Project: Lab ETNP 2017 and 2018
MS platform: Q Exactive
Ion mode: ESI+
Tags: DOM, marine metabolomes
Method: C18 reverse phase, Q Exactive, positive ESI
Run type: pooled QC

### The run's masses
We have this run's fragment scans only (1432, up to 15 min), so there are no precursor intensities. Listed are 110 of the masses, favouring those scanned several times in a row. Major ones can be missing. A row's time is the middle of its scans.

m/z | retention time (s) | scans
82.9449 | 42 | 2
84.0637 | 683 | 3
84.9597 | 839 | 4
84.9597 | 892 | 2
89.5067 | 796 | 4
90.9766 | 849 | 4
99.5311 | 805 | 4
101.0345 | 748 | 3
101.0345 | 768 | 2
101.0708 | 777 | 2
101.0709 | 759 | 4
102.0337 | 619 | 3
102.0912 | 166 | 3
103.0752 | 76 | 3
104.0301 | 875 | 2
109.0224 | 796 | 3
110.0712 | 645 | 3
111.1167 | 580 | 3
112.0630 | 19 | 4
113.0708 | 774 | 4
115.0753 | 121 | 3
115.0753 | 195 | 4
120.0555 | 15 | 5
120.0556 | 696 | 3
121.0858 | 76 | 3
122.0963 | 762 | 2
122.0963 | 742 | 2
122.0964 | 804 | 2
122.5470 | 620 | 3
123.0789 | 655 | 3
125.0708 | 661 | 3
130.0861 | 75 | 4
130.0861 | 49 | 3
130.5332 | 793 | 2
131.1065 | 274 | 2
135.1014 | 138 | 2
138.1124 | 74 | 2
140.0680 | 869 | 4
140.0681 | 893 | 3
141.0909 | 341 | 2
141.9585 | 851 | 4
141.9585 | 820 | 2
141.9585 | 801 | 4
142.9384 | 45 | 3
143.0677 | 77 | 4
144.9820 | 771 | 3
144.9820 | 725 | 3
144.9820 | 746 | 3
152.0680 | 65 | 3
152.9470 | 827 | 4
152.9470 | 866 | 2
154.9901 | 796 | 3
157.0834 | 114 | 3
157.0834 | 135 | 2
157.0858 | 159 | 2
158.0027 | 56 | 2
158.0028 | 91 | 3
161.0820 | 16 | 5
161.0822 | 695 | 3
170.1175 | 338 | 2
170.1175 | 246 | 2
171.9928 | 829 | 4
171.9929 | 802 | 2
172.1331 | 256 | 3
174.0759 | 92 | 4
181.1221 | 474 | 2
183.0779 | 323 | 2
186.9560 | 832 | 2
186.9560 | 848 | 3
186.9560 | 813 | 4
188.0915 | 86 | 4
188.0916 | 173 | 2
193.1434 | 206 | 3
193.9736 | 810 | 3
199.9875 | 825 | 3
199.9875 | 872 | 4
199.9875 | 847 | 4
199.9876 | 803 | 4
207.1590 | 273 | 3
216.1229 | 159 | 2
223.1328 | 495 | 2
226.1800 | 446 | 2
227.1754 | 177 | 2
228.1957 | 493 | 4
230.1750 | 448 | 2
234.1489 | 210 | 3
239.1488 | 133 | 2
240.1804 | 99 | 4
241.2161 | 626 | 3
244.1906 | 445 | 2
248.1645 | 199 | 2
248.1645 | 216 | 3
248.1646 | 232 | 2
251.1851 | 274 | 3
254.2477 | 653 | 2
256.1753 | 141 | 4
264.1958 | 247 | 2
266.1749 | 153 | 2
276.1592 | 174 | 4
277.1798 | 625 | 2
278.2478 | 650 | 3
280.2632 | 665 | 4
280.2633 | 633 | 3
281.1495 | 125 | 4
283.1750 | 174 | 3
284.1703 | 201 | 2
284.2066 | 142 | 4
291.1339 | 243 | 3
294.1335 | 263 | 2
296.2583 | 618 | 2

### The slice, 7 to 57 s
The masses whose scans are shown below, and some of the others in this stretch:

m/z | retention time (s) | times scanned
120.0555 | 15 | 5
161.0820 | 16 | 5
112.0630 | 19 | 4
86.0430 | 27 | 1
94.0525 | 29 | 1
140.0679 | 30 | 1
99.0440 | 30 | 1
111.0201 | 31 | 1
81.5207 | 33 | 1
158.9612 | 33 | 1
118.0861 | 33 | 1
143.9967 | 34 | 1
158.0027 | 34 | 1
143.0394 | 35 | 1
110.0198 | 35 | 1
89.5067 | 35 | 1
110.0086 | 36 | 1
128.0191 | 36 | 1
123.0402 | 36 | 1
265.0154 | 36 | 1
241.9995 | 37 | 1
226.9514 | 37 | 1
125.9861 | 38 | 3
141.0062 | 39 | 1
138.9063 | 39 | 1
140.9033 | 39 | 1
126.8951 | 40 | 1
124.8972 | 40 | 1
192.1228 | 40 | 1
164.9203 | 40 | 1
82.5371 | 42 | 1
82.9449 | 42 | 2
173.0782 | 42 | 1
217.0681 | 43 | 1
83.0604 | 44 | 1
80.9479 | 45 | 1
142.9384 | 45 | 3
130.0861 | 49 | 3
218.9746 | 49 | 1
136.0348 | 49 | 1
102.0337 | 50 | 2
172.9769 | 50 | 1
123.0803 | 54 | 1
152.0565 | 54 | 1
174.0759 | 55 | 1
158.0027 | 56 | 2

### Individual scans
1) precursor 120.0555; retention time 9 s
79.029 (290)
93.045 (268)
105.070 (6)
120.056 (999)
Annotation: Ion formula C6H6N3+; adduct and structure open.
Peak assignments:
120.056 precursor
93.045 C5H5N2+ (loss of HCN)
79.029 C4H3N2+ (loss of C2H3N)

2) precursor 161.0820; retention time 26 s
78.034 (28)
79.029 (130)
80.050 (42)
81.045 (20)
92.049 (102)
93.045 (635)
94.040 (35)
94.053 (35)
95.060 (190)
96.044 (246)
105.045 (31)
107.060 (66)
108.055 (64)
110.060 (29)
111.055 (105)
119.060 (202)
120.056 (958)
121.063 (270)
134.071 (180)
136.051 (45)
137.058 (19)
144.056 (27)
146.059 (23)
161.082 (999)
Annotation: Ion formula C8H9N4+; adduct and structure open.
Peak assignments:
161.082 precursor
134.071 C7H8N3+ (loss of HCN)
121.063 C6H7N3+•
120.056 C6H6N3+ (loss of C2H3N)
119.060 C7H7N2+ (loss of CH2N2)
108.055 C5H6N3+ (loss of C3H3N)
107.060 C6H7N2+ (loss of C2H2N2)
95.060 C5H7N2+ (loss of C3H2N2)
93.045 C5H5N2+ (loss of C3H4N2)
92.049 C6H6N+ (loss of C2H3N3)
80.050 C5H6N+ (loss of C3H3N3)
79.029 C4H3N2+ (loss of C4H6N2)

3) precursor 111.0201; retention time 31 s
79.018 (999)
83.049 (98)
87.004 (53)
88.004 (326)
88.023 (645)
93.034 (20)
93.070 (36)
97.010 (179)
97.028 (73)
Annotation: No formula scored well. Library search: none.

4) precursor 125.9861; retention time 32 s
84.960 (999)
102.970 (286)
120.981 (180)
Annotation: Probably not a sample metabolite as such: calcium adduct ion, CaC3H4NO2+.

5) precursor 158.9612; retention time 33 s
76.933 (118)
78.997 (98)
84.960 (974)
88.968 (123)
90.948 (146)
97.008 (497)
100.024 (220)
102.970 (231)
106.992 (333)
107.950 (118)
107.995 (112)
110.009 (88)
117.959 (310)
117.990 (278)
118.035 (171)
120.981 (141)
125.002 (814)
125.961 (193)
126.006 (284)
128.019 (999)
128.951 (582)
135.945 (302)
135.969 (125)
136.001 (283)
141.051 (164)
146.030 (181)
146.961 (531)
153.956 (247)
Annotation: Likely inorganic or metal-containing ion. This scan alone may not settle the call.

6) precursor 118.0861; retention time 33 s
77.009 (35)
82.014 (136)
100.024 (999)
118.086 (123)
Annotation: Ion formula probably C5H12NO2+. Much of the strong signal is not assigned to this ion.

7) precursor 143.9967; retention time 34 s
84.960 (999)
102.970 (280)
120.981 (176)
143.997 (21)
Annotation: Probably not a sample metabolite as such: calcium adduct ion, CaC4H5N2Na+.

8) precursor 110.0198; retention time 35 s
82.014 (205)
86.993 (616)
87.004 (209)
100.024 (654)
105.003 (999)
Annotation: Likely inorganic or metal-containing ion. This scan alone may not settle the call.

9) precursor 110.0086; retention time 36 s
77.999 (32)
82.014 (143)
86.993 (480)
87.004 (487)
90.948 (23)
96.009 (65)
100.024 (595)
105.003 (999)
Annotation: Probably not a sample metabolite as such: magnesium adduct ion, MgC3H4NO2+.

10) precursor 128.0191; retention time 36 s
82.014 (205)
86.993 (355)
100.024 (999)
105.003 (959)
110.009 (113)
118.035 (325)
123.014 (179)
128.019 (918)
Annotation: Probably not a sample metabolite as such: magnesium adduct ion, MgC3H6NO3+.

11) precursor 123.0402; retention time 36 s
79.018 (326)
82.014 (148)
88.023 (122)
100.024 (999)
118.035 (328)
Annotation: Probably not a sample metabolite as such: magnesium adduct ion, MgC4H7N2O+.

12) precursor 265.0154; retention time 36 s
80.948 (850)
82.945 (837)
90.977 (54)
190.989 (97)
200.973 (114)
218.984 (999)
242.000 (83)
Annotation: Likely inorganic or metal-containing ion.

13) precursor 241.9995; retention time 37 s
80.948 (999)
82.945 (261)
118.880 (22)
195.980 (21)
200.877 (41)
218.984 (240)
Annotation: Likely inorganic or metal-containing ion.

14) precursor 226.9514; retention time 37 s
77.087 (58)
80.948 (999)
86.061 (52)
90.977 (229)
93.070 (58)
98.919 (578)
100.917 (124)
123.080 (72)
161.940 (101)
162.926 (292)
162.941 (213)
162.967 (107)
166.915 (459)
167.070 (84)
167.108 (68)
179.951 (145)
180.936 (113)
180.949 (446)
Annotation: Likely salt cluster ion.

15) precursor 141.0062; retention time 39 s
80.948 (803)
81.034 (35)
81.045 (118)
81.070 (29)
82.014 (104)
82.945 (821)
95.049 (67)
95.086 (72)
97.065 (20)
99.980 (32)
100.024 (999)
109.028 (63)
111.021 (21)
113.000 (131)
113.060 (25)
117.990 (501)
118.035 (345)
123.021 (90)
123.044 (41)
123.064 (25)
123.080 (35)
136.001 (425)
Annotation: Probably not a sample metabolite as such: magnesium adduct ion, MgC4H6N2Cl+.

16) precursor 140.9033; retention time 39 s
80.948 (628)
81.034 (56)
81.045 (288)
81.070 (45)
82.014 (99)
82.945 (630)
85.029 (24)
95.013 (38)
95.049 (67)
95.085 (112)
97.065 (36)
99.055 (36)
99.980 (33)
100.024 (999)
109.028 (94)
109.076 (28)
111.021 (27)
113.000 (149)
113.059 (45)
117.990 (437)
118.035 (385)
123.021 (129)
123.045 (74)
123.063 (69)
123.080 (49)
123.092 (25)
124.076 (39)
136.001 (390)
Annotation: No formula scored well. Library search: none.

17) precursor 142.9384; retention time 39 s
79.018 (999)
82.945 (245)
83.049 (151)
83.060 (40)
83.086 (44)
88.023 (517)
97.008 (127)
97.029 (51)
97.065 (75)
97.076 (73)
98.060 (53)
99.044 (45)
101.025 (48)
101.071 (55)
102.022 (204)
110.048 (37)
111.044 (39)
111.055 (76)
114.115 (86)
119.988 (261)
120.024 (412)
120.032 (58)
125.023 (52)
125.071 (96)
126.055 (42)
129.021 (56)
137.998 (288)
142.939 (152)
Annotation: No formula scored well. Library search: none.

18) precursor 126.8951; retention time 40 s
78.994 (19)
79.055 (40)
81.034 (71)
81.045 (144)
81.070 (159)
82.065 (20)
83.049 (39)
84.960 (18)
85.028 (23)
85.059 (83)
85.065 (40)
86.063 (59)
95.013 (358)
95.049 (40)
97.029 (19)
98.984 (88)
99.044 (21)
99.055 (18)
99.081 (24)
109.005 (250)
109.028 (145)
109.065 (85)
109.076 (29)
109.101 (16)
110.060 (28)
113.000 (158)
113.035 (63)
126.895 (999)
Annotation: No formula scored well. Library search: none.

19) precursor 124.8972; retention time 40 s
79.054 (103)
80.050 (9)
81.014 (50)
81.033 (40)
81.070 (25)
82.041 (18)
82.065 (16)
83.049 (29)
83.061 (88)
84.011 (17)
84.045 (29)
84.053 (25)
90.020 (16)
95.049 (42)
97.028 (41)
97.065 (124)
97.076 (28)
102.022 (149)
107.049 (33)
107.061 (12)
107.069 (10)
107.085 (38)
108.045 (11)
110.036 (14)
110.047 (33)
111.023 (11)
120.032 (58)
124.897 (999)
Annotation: No formula scored well. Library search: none.

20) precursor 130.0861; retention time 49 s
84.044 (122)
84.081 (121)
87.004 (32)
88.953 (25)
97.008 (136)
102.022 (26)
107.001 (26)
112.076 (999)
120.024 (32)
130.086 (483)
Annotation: Likely formula C6H11NO2 ([M+H]+, ion C6H12NO2+).
Peak assignments:
130.086 precursor
112.076 C6H10NO+ (loss of H2O)
84.081 C5H10N+ (loss of CH2O2)
84.044 C4H6NO+ (loss of C2H6O)

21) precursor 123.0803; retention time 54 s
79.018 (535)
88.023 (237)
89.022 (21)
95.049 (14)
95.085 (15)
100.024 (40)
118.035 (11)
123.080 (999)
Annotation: Likely formula C8H10O ([M+H]+, ion C8H11O+).
Peak assignments:
123.080 precursor
79.018 C5H3O+ (loss of C3H8)

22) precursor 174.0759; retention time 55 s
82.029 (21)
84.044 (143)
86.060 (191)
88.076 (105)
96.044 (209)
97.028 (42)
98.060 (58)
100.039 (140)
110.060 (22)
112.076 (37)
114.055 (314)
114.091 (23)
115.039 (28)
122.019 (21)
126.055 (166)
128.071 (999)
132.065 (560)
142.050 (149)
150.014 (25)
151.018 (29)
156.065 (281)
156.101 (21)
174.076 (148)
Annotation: Likely formula C7H11NO4 ([M+H]+, ion C7H12NO4+).
Peak assignments:
174.076 precursor
156.065 C7H10NO3+ (loss of H2O)
142.050 C6H8NO3+ (loss of CH4O)
132.065 C5H10NO3+ (loss of C2H2O)
128.071 C6H10NO2+ (loss of CH2O2)
126.055 C6H8NO2+ (loss of CH4O2)
114.055 C5H8NO2+ (loss of C2H4O2)
100.039 C4H6NO2+ (loss of C3H6O2)
98.060 C5H8NO+ (loss of C2H4O3)
97.028 C5H5O2+ (loss of C2H7NO2)
96.044 C5H6NO+ (loss of C2H6O3)
88.076 C4H10NO+ (loss of C3H2O3)
86.060 C4H8NO+ (loss of C3H4O3)
84.044 C4H6NO+ (loss of C3H6O3)

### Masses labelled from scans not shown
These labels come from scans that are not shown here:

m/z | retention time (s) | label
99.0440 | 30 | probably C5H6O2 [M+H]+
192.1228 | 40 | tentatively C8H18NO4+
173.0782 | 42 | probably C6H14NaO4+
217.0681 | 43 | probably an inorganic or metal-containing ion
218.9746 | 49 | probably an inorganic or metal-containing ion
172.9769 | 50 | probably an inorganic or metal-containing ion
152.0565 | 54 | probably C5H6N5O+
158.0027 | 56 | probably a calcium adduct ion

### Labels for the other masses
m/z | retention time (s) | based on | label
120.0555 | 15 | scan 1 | C6H6N3+
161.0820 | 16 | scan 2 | C8H9N4+
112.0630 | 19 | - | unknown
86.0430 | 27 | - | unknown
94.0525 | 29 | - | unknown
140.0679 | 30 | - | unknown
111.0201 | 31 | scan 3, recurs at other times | unknown (perhaps background, or a peak's tail)
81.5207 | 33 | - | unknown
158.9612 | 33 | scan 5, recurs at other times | probably an inorganic or metal-containing ion (perhaps background, or a peak's tail)
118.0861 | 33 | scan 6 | tentatively C5H12NO2+ (the spectrum may be mixed)
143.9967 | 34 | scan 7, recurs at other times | probably a calcium adduct ion (perhaps background, or a peak's tail)
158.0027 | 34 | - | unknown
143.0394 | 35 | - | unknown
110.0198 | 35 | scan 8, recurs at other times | probably an inorganic or metal-containing ion (perhaps background, or a peak's tail)
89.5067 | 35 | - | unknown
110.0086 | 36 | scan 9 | probably a magnesium adduct ion
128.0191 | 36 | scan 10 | probably a magnesium adduct ion
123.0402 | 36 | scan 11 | probably a magnesium adduct ion
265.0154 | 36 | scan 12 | probably an inorganic or metal-containing ion
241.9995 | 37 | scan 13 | probably an inorganic or metal-containing ion
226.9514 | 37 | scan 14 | probably a salt cluster ion
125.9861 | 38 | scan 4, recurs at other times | probably a calcium adduct ion (perhaps background, or a peak's tail)
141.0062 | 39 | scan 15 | probably a magnesium adduct ion
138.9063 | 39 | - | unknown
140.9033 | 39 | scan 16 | unknown
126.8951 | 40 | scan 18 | unknown
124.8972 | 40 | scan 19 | unknown
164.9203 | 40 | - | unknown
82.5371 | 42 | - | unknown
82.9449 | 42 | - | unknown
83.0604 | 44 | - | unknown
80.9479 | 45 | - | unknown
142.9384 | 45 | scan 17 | unknown
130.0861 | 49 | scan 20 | probably C6H11NO2 [M+H]+
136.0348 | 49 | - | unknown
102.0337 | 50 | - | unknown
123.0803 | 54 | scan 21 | probably C8H10O [M+H]+
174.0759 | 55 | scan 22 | probably C7H11NO4 [M+H]+